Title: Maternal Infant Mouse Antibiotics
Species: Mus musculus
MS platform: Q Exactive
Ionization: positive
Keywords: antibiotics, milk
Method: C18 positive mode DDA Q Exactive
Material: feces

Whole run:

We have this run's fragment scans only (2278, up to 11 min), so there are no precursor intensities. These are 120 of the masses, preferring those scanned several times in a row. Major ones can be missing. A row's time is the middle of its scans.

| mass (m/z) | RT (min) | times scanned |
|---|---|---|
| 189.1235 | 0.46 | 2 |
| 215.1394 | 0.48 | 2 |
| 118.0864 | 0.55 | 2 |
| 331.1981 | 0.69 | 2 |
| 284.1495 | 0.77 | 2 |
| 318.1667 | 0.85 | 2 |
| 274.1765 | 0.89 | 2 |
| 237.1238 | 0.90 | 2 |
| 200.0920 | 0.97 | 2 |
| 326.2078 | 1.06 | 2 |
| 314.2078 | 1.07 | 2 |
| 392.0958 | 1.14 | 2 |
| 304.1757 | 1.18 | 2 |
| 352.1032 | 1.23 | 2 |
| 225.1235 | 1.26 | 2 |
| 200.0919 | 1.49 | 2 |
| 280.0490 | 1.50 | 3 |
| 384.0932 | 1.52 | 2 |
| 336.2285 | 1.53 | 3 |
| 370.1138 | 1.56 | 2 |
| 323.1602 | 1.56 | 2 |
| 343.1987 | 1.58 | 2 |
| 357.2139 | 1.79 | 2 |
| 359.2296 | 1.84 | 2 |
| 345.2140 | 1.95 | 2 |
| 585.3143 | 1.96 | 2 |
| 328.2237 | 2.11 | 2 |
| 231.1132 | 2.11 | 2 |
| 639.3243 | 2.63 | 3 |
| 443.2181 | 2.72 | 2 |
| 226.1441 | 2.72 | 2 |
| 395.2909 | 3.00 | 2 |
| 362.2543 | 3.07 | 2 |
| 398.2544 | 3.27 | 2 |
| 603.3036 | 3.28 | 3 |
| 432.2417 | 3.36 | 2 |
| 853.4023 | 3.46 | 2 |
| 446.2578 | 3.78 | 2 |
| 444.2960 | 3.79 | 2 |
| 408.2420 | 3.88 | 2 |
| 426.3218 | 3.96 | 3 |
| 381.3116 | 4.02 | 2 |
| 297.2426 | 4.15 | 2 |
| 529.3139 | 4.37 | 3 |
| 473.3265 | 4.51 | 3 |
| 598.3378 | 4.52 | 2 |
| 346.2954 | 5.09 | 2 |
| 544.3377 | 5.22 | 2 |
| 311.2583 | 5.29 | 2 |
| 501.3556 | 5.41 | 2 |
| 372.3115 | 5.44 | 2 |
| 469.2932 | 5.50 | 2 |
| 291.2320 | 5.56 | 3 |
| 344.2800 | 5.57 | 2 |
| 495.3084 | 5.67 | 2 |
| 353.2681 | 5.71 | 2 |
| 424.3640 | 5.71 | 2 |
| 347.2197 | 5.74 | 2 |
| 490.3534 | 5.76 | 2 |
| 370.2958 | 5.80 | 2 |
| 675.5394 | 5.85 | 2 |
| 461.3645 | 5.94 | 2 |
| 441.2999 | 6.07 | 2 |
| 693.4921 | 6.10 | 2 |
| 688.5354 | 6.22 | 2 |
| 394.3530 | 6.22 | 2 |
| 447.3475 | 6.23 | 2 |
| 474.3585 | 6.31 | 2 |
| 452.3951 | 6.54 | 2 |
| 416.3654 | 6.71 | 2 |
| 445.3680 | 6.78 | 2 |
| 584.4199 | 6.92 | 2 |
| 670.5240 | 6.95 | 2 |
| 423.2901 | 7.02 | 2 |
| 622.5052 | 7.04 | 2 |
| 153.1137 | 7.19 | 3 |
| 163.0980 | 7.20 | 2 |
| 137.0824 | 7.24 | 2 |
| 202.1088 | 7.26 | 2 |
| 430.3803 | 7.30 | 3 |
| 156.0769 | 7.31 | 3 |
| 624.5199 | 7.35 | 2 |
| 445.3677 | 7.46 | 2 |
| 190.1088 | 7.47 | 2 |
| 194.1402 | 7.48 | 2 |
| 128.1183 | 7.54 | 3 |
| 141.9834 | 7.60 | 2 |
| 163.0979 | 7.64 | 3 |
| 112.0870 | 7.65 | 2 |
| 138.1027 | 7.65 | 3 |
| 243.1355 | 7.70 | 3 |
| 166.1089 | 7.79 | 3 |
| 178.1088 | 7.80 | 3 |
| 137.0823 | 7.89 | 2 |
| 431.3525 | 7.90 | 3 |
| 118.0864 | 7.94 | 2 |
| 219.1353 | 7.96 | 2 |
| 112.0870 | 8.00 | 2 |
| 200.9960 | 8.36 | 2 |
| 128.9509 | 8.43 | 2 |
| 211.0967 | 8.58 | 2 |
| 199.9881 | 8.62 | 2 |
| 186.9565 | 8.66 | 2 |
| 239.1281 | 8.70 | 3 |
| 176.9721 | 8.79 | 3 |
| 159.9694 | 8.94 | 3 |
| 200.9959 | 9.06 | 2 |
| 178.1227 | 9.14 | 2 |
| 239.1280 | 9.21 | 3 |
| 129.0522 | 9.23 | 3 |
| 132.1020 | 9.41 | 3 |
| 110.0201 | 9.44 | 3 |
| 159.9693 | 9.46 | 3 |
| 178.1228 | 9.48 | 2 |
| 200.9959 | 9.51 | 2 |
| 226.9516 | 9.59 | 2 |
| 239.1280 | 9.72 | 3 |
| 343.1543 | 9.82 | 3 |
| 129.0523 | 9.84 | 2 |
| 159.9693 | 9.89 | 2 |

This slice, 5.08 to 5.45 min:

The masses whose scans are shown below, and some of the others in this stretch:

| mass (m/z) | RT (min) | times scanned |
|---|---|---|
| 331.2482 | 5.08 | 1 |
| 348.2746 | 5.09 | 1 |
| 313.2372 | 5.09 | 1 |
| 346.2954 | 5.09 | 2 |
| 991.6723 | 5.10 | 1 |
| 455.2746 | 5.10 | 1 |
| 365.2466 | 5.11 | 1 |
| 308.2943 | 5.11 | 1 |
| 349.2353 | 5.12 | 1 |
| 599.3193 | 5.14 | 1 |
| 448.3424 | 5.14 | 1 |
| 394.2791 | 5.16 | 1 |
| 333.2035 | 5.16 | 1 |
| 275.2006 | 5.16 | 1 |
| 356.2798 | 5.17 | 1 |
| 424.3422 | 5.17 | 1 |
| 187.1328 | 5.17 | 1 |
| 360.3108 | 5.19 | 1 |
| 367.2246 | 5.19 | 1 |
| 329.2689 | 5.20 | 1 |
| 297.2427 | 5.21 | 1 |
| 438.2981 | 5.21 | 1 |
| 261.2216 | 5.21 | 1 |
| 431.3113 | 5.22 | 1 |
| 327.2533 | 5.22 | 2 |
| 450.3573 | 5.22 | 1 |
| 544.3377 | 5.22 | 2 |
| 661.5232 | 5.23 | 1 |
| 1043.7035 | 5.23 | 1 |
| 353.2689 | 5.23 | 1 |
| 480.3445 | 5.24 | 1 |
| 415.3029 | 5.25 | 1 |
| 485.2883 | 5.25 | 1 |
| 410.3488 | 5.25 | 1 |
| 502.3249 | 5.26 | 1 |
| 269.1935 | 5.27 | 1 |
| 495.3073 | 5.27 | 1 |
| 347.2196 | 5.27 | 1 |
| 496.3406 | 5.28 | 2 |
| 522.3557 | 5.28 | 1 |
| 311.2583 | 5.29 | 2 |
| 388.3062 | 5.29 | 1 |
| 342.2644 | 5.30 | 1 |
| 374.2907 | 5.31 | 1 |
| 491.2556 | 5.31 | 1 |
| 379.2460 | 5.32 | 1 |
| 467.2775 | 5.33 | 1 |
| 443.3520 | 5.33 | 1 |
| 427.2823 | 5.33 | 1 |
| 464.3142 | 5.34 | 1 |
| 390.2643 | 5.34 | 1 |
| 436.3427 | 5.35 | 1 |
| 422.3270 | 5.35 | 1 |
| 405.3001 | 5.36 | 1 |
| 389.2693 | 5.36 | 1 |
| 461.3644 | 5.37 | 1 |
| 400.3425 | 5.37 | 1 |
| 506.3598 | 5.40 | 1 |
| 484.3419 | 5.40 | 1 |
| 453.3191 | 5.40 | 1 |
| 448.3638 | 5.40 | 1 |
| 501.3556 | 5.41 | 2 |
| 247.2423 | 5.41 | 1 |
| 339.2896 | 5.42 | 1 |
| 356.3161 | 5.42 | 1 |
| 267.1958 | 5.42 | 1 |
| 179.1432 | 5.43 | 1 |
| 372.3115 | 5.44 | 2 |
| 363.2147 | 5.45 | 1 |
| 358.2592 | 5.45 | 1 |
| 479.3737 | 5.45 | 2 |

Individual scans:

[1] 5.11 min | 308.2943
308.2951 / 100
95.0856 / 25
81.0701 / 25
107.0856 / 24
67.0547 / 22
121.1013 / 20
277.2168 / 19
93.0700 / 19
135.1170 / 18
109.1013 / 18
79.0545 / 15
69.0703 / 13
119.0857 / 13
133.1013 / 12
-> Ion formula C20H38NO+; adduct and structure open. (p = 0.99).
Fragment ions: 67.0547: C5H7+; 69.0703: C5H9+; 79.0545: C6H7+; 81.0701: C6H9+; 93.0700: C7H9+; 95.0856: C7H11+; 107.0856: C8H11+; 109.1013: C8H13+; 119.0857: C9H11+; 133.1013: C10H13+; 135.1170: C10H15+; 308.2951: precursor

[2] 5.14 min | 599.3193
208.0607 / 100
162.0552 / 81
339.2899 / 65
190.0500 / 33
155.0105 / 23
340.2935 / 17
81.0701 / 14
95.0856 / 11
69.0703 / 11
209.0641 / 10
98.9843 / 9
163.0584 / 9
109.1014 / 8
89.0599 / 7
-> Ion formula C27H52O12P+; adduct and structure open. This scan alone may not settle the call. Much of the strong signal is not assigned to this ion.

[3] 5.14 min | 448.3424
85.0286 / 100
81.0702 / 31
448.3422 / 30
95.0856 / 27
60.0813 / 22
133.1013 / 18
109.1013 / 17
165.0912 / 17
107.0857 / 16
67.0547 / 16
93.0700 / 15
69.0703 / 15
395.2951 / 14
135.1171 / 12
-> Ion formula C27H46NO4+; adduct and structure open. (p = 1.00). Class: Fatty Acyls.
Fragment ions: 60.0813: C3H10N+; 67.0547: C5H7+; 69.0703: C5H9+; 81.0702: C6H9+; 85.0286: C4H5O2+; 93.0700: C7H9+; 95.0856: C7H11+; 107.0857: C8H11+; 109.1013: C8H13+; 133.1013: C10H13+; 135.1171: C10H15+; 165.0912: C10H13O2+; 395.2951: C27H39O2+ loss of 2 H2O + NH3; 448.3422: precursor

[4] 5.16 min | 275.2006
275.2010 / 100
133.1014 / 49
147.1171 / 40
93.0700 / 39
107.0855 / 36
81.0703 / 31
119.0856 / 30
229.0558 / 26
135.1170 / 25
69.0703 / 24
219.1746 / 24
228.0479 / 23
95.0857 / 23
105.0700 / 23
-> Ion formula C18H27O2+; adduct and structure open. (p = 1.00). Class: Fatty Acyls.
Fragment ions: 69.0703: C5H9+; 81.0703: C6H9+; 93.0700: C7H9+; 95.0857: C7H11+; 105.0700: C8H9+; 107.0855: C8H11+; 119.0856: C9H11+; 133.1014: C10H13+; 135.1170: C10H15+; 147.1171: C11H15+; 219.1746: C15H23O+ loss of C3H4O; 275.2010: precursor

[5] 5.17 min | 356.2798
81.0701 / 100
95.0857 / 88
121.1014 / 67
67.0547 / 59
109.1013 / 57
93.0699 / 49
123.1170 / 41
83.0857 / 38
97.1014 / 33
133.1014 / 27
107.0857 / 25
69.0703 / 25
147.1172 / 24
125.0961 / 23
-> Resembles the [M+NH4]+ spectrum of MG 18:2 (m/z 372.3108); the precursor differs by -CH4. Likely C20H34O4, observed as [M+NH4]+. The scaffold is a hypothesis.
Fragment ions: 67.0547: C5H7+; 69.0703: C5H9+; 81.0701: C6H9+; 83.0857: C6H11+; 93.0699: C7H9+; 95.0857: C7H11+; 97.1014: C7H13+; 107.0857: C8H11+; 109.1013: C8H13+; 123.1170: C9H15+; 125.0961: C8H13O+; 133.1014: C10H13+; 147.1172: C11H15+

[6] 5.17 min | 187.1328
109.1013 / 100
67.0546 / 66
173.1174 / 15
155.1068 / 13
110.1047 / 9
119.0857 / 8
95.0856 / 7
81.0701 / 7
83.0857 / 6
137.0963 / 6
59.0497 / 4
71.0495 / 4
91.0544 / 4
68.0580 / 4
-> Likely formula C10H18O3 ([M+H]+, ion C10H19O3+). (p = 0.99).
Possible structures for C10H18O3 [M+H]+ (probability): 0.23 Methyl 9-oxononanoate, COC(=O)CCCCCCCC=O; 0.77 other
Fragment ions: 67.0546: C5H7+; 81.0701: C6H9+; 83.0857: C6H11+; 95.0856: C7H11+ loss of C3H8O3; 109.1013: C8H13+ loss of C2H6O3; 119.0857: C9H11+; 137.0963: C9H13O+; 155.1068: C9H15O2+ loss of CH4O; 173.1174: C9H17O3+ loss of CH2

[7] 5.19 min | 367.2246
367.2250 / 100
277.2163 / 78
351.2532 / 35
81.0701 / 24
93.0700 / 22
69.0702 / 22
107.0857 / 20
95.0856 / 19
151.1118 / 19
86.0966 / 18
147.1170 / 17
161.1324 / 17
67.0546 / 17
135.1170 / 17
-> By mass alone: 161.1324 C12H17+, 151.1118 C10H15O+, 147.1170 C11H15+, 135.1170 C10H15+, 107.0857 C8H11+, 95.0856 C7H11+, 93.0700 C7H9+, 86.0966 C5H12N+, 81.0701 C6H9+, 69.0702 C5H9+, 67.0546 C5H7+. Often a marker: 86.0966 (leucine or isoleucine immonium); isomers are possible. No formula scored well. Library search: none.

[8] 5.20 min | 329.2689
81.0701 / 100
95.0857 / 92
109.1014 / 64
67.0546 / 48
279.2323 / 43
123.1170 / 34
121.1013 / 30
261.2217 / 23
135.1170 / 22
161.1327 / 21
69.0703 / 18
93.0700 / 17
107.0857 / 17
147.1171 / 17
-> Likely formula C19H36O4 ([M+H]+, ion C19H37O4+). (p = 0.86).
Fragment ions: 67.0546: C5H7+; 69.0703: C5H9+; 81.0701: C6H9+; 93.0700: C7H9+; 95.0857: C7H11+; 107.0857: C8H11+; 109.1014: C8H13+; 123.1170: C9H15+; 135.1170: C10H15+; 147.1171: C11H15+; 161.1327: C12H17+; 261.2217: C18H29O+; 279.2323: C18H31O2+

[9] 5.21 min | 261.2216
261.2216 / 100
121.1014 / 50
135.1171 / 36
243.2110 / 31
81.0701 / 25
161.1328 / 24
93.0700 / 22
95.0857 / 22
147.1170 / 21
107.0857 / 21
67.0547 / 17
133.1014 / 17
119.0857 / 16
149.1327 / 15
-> Ion formula C18H29O+; adduct and structure open. Possibly formed in the source. (p = 1.00).
Fragment ions: 67.0547: C5H7+; 81.0701: C6H9+; 93.0700: C7H9+; 95.0857: C7H11+; 107.0857: C8H11+; 119.0857: C9H11+; 133.1014: C10H13+; 135.1171: C10H15+; 147.1170: C11H15+; 149.1327: C11H17+; 161.1328: C12H17+; 243.2110: C18H27+ loss of H2O; 261.2216: precursor

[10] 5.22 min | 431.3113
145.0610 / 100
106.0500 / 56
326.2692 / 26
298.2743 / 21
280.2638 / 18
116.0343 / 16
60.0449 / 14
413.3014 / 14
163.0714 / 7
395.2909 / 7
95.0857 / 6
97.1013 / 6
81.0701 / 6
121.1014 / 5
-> Likely formula C22H42N2O6 ([M+H]+, ion C22H43N2O6+). (p = 0.98). Class: Carboxylic acids and derivatives.
Fragment ions: 60.0449: C2H6NO+; 81.0701: C6H9+; 95.0857: C7H11+; 97.1013: C7H13+; 106.0500: C3H8NO3+; 116.0343: C4H6NO3+; 145.0610: C5H9N2O3+; 163.0714: C5H11N2O4+; 280.2638: C18H34NO+; 298.2743: C18H36NO2+; 326.2692: C19H36NO3+; 395.2909: C22H39N2O4+ loss of 2 H2O; 413.3014: C22H41N2O5+ loss of H2O

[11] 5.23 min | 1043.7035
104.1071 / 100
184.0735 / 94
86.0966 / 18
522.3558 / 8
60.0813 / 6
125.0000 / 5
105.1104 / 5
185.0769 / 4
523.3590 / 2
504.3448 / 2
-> Ion formula C52H105N2O14P2+; adduct and structure open. (p = 0.99). Class: Glycerophospholipids.
Fragment ions: 60.0813: C3H10N+; 86.0966: C5H12N+; 104.1071: C5H14NO+; 125.0000: C2H6O4P+; 184.0735: C5H15NO4P+

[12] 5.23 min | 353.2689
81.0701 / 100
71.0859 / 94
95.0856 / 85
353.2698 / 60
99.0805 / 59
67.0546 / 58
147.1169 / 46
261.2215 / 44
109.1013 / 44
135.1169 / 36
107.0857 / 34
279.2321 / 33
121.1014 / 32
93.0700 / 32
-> Ion formula C21H37O4+; adduct and structure open. (p = 1.00).
Fragment ions: 67.0546: C5H7+; 71.0859: C5H11+; 81.0701: C6H9+; 93.0700: C7H9+; 95.0856: C7H11+; 99.0805: C6H11O+; 107.0857: C8H11+; 109.1013: C8H13+; 135.1169: C10H15+; 147.1169: C11H15+; 261.2215: C18H29O+ loss of C3H8O3; 279.2321: C18H31O2+ loss of C3H6O2; 353.2698: precursor

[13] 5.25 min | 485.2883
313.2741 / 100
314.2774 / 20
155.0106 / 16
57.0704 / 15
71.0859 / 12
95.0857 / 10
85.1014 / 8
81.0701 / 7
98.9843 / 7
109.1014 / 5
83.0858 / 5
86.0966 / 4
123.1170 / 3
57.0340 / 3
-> [M+H]+ of C22H45O9P. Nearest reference: LPG 16:0; the fit is partial.
Fragment ions: 109.1014: C8H13+; 155.0106: C3H8O5P+; 313.2741: C19H37O3+

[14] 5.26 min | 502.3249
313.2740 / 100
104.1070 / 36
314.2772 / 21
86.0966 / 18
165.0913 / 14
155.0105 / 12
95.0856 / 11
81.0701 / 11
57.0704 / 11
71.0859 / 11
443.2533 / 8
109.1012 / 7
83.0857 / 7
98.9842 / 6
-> By mass alone: 165.0913 C10H13O2+, 109.1012 C8H13+, 104.1070 C5H14NO+, 95.0856 C7H11+, 86.0966 C5H12N+, 83.0857 C6H11+, 81.0701 C6H9+, 71.0859 C5H11+, 57.0704 C4H9+. Often a marker: 104.1070 (choline), 86.0966 (leucine or isoleucine immonium); isomers are possible. No formula scored well. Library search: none.

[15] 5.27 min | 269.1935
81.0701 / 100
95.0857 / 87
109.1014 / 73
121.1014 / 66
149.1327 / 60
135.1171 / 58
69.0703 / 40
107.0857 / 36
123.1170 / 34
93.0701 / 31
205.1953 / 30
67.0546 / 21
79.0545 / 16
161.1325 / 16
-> Best ion formula, uncertain: C16H27O3+. What was isolated is the M+2 isotope of that ion. (p = 0.51)

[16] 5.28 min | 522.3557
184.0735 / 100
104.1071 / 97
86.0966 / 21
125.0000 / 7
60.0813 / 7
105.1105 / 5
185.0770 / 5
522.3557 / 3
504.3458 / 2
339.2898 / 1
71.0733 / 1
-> Lipid: LPC 18:1 (C26H52NO7P, [M+H]+).
Fragment ions: 60.0813: C3H10N+; 86.0966: C5H12N+; 104.1071: C5H14NO+; 125.0000: C2H6O4P+; 184.0735: C5H15NO4P+; 522.3557: precursor

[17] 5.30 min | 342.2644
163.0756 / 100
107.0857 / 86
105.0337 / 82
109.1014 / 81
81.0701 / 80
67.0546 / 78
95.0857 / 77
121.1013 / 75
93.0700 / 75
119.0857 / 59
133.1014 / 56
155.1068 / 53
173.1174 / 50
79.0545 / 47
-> Ion formula C19H36NO4+; adduct and structure open. (p = 0.98).
Fragment ions: 67.0546: C5H7+; 79.0545: C6H7+; 81.0701: C6H9+; 93.0700: C7H9+; 95.0857: C7H11+; 105.0337: C7H5O+; 107.0857: C8H11+; 109.1014: C8H13+; 119.0857: C9H11+; 133.1014: C10H13+; 155.1068: C9H15O2+; 163.0756: C10H11O2+; 173.1174: C9H17O3+

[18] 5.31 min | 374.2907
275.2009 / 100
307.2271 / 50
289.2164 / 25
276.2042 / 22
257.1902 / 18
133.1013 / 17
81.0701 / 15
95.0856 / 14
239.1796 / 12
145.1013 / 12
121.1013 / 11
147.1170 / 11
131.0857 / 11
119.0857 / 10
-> Likely formula C20H36O5 ([M+NH4]+, ion C20H40NO5+). (p = 0.96).
Fragment ions: 81.0701: C6H9+; 95.0856: C7H11+; 119.0857: C9H11+; 131.0857: C10H11+; 133.1013: C10H13+; 145.1013: C11H13+; 147.1170: C11H15+; 257.1902: C18H25O+; 275.2009: C18H27O2+; 289.2164: C19H29O2+; 307.2271: C19H31O3+

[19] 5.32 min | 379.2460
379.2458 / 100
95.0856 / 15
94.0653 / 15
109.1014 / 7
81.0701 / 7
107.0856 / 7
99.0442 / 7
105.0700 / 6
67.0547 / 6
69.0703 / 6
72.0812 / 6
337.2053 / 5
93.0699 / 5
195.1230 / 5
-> Comes out with scan 18, and the two masses fit one molecule, C20H36O5, as [M+NH4]+ there and [M+Na]+ here. So this ion is probably C20H36NaO5+.
Fragment ions: 67.0547: C5H7+; 69.0703: C5H9+; 81.0701: C6H9+; 93.0699: C7H9+; 95.0856: C7H11+; 99.0442: C5H7O2+; 105.0700: C8H9+; 107.0856: C8H11+; 109.1014: C8H13+; 195.1230: C8H19O5+; 379.2458: precursor

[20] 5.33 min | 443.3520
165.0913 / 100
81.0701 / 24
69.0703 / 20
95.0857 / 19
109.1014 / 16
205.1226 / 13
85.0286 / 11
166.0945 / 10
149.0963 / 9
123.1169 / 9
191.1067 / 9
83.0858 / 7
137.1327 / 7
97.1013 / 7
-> Ion formula C29H47O3+; adduct and structure open. (p = 1.00). Class: Prenol lipids.
Possible structures (probability): 0.14 13'-carboxy-alpha-tocopherol, Cc1c(C)c2c(c(C)c1O)CCC(C)(CCCC(C)CCCC(C)CCCC(C)C(=O)O)O2 as [M+H-H2O]+; 0.13 CC(C)=CCCC(C)=CCCC(C)=CCCC(C)(O)CCc1c(C)c(O)c(C)c(C)c1O as [M+H]+; 0.73 other
Fragment ions: 69.0703: C5H9+; 81.0701: C6H9+; 83.0858: C6H11+; 85.0286: C4H5O2+; 95.0857: C7H11+; 97.1013: C7H13+; 109.1014: C8H13+; 123.1169: C9H15+; 137.1327: C10H17+; 149.0963: C10H13O+; 165.0913: C10H13O2+; 191.1067: C12H15O2+; 205.1226: C13H17O2+

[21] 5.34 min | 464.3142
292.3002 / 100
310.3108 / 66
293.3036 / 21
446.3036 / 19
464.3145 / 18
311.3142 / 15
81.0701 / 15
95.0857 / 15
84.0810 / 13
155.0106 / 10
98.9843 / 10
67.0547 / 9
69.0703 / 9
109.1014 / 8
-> Likely formula C23H46NO6P ([M+H]+, ion C23H47NO6P+). (p = 0.97). Class: Glycerophospholipids.
Possible structures for C23H46NO6P [M+H]+ (probability): 0.13 CCCCCC=CCC=CCCCCCCCCNCCOP(=O)(O)OCC(O)CO (in silico); 0.87 other
Fragment ions: 67.0547: C5H7+; 69.0703: C5H9+; 81.0701: C6H9+; 84.0810: C5H10N+; 95.0857: C7H11+; 98.9843: H4O4P+; 109.1014: C8H13+; 155.0106: C3H8O5P+; 292.3002: C20H38N+; 310.3108: C20H40NO+; 446.3036: C23H45NO5P+ loss of H2O; 464.3145: precursor

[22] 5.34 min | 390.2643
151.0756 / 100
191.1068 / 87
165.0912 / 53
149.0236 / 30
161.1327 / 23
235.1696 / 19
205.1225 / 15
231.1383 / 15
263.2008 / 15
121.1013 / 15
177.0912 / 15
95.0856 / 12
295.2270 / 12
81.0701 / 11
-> Ion formula C23H36NO4+; adduct and structure open. (p = 1.00). Class: Prenol lipids.
Fragment ions: 81.0701: C6H9+; 95.0856: C7H11+; 149.0236: C8H5O3+; 151.0756: C9H11O2+; 161.1327: C12H17+; 165.0912: C10H13O2+; 177.0912: C11H13O2+; 191.1068: C12H15O2+; 205.1225: C13H17O2+; 231.1383: C15H19O2+; 235.1696: C15H23O2+; 263.2008: C17H27O2+; 295.2270: C18H31O3+ loss of C5H5NO

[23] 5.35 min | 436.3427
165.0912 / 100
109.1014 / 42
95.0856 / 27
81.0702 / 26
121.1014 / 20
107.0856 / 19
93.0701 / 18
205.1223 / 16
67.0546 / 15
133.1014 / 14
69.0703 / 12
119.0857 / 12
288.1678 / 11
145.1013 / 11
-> Ion formula C26H46NO4+; adduct and structure open. (p = 0.93).
Fragment ions: 67.0546: C5H7+; 69.0703: C5H9+; 81.0702: C6H9+; 93.0701: C7H9+; 95.0856: C7H11+; 107.0856: C8H11+; 109.1014: C8H13+; 119.0857: C9H11+; 133.1014: C10H13+; 145.1013: C11H13+; 165.0912: C10H13O2+; 205.1223: C13H17O2+

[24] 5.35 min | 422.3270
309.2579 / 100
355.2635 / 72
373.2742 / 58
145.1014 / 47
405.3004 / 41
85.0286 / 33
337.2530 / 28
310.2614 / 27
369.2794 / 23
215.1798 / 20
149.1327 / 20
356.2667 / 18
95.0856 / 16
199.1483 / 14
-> Ion formula C25H44NO4+; adduct and structure open. (p = 1.00).
Fragment ions: 85.0286: C4H5O2+; 95.0856: C7H11+; 145.1014: C11H13+; 149.1327: C11H17+; 199.1483: C15H19+; 215.1798: C16H23+; 309.2579: C23H33+; 337.2530: C24H33O+; 355.2635: C24H35O2+; 369.2794: C25H37O2+ loss of 2 H2O + NH3; 373.2742: C24H37O3+; 405.3004: C25H41O4+ loss of NH3

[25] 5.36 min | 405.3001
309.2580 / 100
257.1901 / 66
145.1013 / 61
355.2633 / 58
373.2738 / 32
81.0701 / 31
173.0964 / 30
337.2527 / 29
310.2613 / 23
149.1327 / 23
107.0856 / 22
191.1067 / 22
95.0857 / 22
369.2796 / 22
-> [M+H]+ of C25H40O4; best candidate, uncertain: methyl (3alpha)-3-hydroxy-12-oxocholan-24-oate, COC(=O)CCC(C)C1CCC2C3CCC4CC(O)CCC4(C)C3CC(=O)C12C. (p = 0.51). Class: Steroids and steroid derivatives.
Possible structures for C25H40O4 [M+H]+ (probability): 0.51 methyl (3alpha)-3-hydroxy-12-oxocholan-24-oate, COC(=O)CCC(C)C1CCC2C3CCC4CC(O)CCC4(C)C3CC(=O)C12C; 0.09 COC1CCC2(C)C(CCC3C2CC(=O)C2(C)C(C(C)CCC(=O)O)CCC32)C1; 0.08 COC(=O)CCC(C)C1CCC2C3CCC4CCCCC4(C)C3C(O)C(=O)C12C; 0.04 COC(=O)CCC(C)C1CCC2C3C(=O)CC4CC(O)CCC4(C)C3CCC12C; 0.28 other
Fragment ions: 81.0701: C6H9+; 95.0857: C7H11+; 107.0856: C8H11+; 145.1013: C11H13+; 149.1327: C11H17+; 173.0964: C12H13O+; 191.1067: C12H15O2+; 257.1901: C18H25O+; 309.2580: C23H33+; 337.2527: C24H33O+; 355.2633: C24H35O2+; 369.2796: C25H37O2+ loss of 2 H2O; 373.2738: C24H37O3+ loss of CH4O

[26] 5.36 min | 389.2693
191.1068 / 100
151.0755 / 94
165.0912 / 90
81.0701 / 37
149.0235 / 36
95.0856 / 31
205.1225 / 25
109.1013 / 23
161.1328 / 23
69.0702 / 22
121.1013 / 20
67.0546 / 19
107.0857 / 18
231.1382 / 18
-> Ion formula C24H37O4+; adduct and structure open. (p = 0.99).
Fragment ions: 67.0546: C5H7+; 69.0702: C5H9+; 81.0701: C6H9+; 95.0856: C7H11+; 107.0857: C8H11+; 109.1013: C8H13+; 149.0235: C8H5O3+; 151.0755: C9H11O2+; 161.1328: C12H17+; 165.0912: C10H13O2+; 191.1068: C12H15O2+; 205.1225: C13H17O2+; 231.1382: C15H19O2+

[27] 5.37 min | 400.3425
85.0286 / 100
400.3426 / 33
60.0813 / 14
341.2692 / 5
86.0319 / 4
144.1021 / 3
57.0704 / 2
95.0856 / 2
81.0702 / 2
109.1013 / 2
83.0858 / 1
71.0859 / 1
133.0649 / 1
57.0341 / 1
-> Ion formula C23H46NO4+; adduct and structure open. (p = 1.00). Class: Fatty Acyls.
Fragment ions: 60.0813: C3H10N+; 85.0286: C4H5O2+; 341.2692: C20H37O4+ loss of C3H9N; 400.3426: precursor

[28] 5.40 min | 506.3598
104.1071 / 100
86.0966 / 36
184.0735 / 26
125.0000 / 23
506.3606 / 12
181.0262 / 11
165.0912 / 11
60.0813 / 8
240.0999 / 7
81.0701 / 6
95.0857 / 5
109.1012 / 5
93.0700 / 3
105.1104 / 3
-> Likely formula C26H52NO6P ([M+H]+, ion C26H53NO6P+). (p = 0.90). Class: Glycerophospholipids.
Fragment ions: 60.0813: C3H10N+; 81.0701: C6H9+; 86.0966: C5H12N+; 95.0857: C7H11+; 104.1071: C5H14NO+; 109.1012: C8H13+; 125.0000: C2H6O4P+; 165.0912: C10H13O2+; 181.0262: C5H10O5P+; 184.0735: C5H15NO4P+; 240.0999: C8H19NO5P+; 506.3606: precursor

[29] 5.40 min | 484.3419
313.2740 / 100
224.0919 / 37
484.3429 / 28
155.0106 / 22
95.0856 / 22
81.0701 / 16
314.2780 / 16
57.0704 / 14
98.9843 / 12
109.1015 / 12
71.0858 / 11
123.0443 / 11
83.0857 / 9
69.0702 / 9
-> By mass alone: 123.0443 C7H7O2+, 109.1015 C8H13+, 95.0856 C7H11+, 83.0857 C6H11+, 81.0701 C6H9+, 71.0858 C5H11+, 69.0702 C5H9+, 57.0704 C4H9+. Ranked ion formulas (unconfirmed): C30H46NO4+ 0.37. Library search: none.

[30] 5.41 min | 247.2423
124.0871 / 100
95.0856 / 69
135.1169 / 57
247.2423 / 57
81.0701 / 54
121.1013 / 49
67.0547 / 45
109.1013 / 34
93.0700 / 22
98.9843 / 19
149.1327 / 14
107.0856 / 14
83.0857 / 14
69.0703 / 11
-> Ion formula C18H31+; adduct and structure open. (p = 1.00).
Fragment ions: 67.0547: C5H7+; 69.0703: C5H9+; 81.0701: C6H9+; 83.0857: C6H11+; 93.0700: C7H9+; 95.0856: C7H11+; 107.0856: C8H11+; 109.1013: C8H13+; 135.1169: C10H15+; 149.1327: C11H17+ loss of C7H14; 247.2423: precursor

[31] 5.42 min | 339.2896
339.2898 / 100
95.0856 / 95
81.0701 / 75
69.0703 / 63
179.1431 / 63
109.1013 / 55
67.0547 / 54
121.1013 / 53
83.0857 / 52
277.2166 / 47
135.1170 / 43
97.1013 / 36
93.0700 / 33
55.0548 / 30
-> Ion formula C21H39O3+; adduct and structure open. Possibly formed in the source. (p = 1.00).
Fragment ions: 55.0548: C4H7+; 67.0547: C5H7+; 69.0703: C5H9+; 81.0701: C6H9+; 83.0857: C6H11+; 93.0700: C7H9+; 95.0856: C7H11+; 97.1013: C7H13+; 109.1013: C8H13+; 135.1170: C10H15+; 179.1431: C12H19O+; 277.2166: C18H29O2+; 339.2898: precursor

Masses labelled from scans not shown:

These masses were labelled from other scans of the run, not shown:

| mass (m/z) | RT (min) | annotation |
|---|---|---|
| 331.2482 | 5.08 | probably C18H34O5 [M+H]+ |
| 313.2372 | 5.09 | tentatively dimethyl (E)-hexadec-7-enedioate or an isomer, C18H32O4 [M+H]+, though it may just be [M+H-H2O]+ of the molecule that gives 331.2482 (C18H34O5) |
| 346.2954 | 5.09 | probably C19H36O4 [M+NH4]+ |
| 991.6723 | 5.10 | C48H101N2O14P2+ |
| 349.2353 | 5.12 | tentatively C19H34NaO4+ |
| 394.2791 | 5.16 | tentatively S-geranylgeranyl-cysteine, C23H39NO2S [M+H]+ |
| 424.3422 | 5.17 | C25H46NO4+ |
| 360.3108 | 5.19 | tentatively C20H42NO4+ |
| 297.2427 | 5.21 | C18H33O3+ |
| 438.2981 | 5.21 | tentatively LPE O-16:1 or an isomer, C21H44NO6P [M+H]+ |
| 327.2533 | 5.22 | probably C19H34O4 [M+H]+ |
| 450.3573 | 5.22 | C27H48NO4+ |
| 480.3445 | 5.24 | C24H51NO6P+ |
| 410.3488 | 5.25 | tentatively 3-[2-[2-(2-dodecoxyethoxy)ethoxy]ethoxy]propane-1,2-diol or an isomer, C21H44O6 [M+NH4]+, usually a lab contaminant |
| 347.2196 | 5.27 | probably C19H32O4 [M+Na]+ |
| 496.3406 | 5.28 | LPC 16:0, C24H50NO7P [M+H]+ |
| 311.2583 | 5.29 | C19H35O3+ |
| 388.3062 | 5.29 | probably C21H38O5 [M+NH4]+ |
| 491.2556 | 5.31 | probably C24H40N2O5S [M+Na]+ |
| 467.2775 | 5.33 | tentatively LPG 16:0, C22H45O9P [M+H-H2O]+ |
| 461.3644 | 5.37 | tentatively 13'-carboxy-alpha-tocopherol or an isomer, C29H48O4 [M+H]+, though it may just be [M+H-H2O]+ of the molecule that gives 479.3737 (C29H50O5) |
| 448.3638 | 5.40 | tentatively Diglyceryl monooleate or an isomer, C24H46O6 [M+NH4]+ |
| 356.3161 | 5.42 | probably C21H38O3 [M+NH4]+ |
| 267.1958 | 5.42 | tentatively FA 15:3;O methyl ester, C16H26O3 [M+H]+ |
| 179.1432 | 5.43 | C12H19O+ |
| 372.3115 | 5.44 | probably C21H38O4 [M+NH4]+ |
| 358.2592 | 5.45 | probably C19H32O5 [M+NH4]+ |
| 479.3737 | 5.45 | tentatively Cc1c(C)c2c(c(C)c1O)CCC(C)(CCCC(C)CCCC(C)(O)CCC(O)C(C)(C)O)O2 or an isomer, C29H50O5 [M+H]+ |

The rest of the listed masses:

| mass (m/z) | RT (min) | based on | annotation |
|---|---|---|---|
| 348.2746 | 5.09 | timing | probably [M+NH4]+ of the molecule that gives 331.2482 (C18H34O5) |
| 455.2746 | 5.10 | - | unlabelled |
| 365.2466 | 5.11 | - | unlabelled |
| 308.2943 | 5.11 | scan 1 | C20H38NO+ |
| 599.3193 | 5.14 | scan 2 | probably C27H52O12P+ (the spectrum may be mixed) |
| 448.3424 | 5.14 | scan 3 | C27H46NO4+ |
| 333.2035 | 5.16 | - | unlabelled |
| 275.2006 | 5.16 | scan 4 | C18H27O2+ |
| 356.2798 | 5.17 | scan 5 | probably C20H34O4 [M+NH4]+ |
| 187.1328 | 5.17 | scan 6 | probably C10H18O3 [M+H]+ |
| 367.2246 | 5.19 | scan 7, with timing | probably [M+K]+ of the molecule that gives 329.2689 (C19H36O4) |
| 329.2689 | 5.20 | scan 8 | probably C19H36O4 [M+H]+ |
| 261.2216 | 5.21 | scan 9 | C18H29O+ |
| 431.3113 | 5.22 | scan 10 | probably C22H42N2O6 [M+H]+ |
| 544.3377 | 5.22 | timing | probably [M+Na]+ of the molecule that gives 522.3557 (LPC 18:1) |
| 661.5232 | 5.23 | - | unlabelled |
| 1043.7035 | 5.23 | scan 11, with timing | probably [2M+H]+ of the molecule that gives 522.3557 (LPC 18:1) |
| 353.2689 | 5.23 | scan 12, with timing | probably [M+H-H2O]+ of the molecule that gives 388.3062 (C21H38O5) |
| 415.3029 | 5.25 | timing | probably [M+Na]+ of the molecule that gives 410.3488 (C21H44O6), usually a lab contaminant |
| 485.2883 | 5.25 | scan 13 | tentatively LPG 16:0 or an isomer, C22H45O9P [M+H]+ |
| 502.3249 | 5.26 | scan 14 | unlabelled |
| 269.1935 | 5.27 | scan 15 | perhaps an isotope peak of C16H27O3+ |
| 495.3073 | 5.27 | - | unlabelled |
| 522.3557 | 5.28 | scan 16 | LPC 18:1, C26H52NO7P [M+H]+ |
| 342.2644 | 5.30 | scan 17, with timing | probably [M+NH4]+ of the molecule that gives 347.2196 (C19H32O4) |
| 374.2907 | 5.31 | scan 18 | probably C20H36O5 [M+NH4]+ |
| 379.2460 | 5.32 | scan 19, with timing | probably [M+Na]+ of the molecule that gives 374.2907 (C20H36O5) |
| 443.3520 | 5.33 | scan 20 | C29H47O3+ |
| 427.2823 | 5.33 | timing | probably [M+Na]+ of the molecule that gives 405.3001 (C25H40O4) |
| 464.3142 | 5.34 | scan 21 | probably C23H46NO6P [M+H]+ |
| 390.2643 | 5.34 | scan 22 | C23H36NO4+ |
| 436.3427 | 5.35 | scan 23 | C26H46NO4+ |
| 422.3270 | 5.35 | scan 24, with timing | probably [M+NH4]+ of the molecule that gives 405.3001 (C25H40O4) |
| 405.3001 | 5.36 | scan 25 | tentatively methyl (3alpha)-3-hydroxy-12-oxocholan-24-oate, C25H40O4 [M+H]+ |
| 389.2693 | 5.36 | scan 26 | C24H37O4+ |
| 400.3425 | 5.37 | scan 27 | C23H46NO4+ |
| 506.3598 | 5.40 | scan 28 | probably C26H52NO6P [M+H]+ |
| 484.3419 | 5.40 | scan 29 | unlabelled |
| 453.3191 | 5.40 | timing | probably [M+Na]+ of the molecule that gives 448.3638 (tentatively Diglyceryl monooleate or an isomer) |
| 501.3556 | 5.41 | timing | probably [M+Na]+ of the molecule that gives 479.3737 (C29H50O5) |
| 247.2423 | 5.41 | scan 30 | C18H31+ |
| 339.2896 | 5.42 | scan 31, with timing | probably [M+H]+ of the molecule that gives 356.3161 (C21H38O3) |
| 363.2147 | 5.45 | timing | probably [M+Na]+ of the molecule that gives 358.2592 (C19H32O5) |

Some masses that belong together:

- At 5.08 min, 2 masses probably come from one molecule, C18H34O5: 331.2482 [M+H]+ and 348.2746 [M+NH4]+.
- At 5.20 min, 2 masses probably come from one molecule, C19H36O4: 329.2689 [M+H]+ and 367.2246 [M+K]+.
- At 5.25 min, 2 masses probably come from one molecule, tentatively 3-[2-[2-(2-dodecoxyethoxy)ethoxy]ethoxy]propane-1,2-diol or an isomer (C21H44O6), usually a lab contaminant: 410.3488 [M+NH4]+ and 415.3029 [M+Na]+.
- At 5.27 min, 2 masses probably come from one molecule, C19H32O4: 347.2196 [M+Na]+ and 342.2644 [M+NH4]+.
- At 5.28 min, 3 masses probably come from one molecule, LPC 18:1 (C26H52NO7P): 522.3557 [M+H]+, 544.3377 [M+Na]+ and 1043.7035 [2M+H]+.
- At 5.29 min, 2 masses probably come from one molecule, C21H38O5: 388.3062 [M+NH4]+ and 353.2689 [M+H-H2O]+.
- At 5.31 min, 2 masses probably come from one molecule, C20H36O5: 374.2907 [M+NH4]+ and 379.2460 [M+Na]+.
- At 5.36 min, 3 masses probably come from one molecule, tentatively methyl (3alpha)-3-hydroxy-12-oxocholan-24-oate (C25H40O4): 405.3001 [M+H]+, 427.2823 [M+Na]+ and 422.3270 [M+NH4]+.
- At 5.40 min, 2 masses probably come from one molecule, tentatively Diglyceryl monooleate or an isomer (C24H46O6): 448.3638 [M+NH4]+ and 453.3191 [M+Na]+.
- At 5.42 min, 2 masses probably come from one molecule, C21H38O3: 356.3161 [M+NH4]+ and 339.2896 [M+H]+.
- At 5.45 min, 2 masses probably come from one molecule, C19H32O5: 358.2592 [M+NH4]+ and 363.2147 [M+Na]+.
- At 5.45 min, 2 masses probably come from one molecule, tentatively Cc1c(C)c2c(c(C)c1O)CCC(C)(CCCC(C)CCCC(C)(O)CCC(O)C(C)(C)O)O2 or an isomer (C29H50O5): 479.3737 [M+H]+ and 501.3556 [M+Na]+.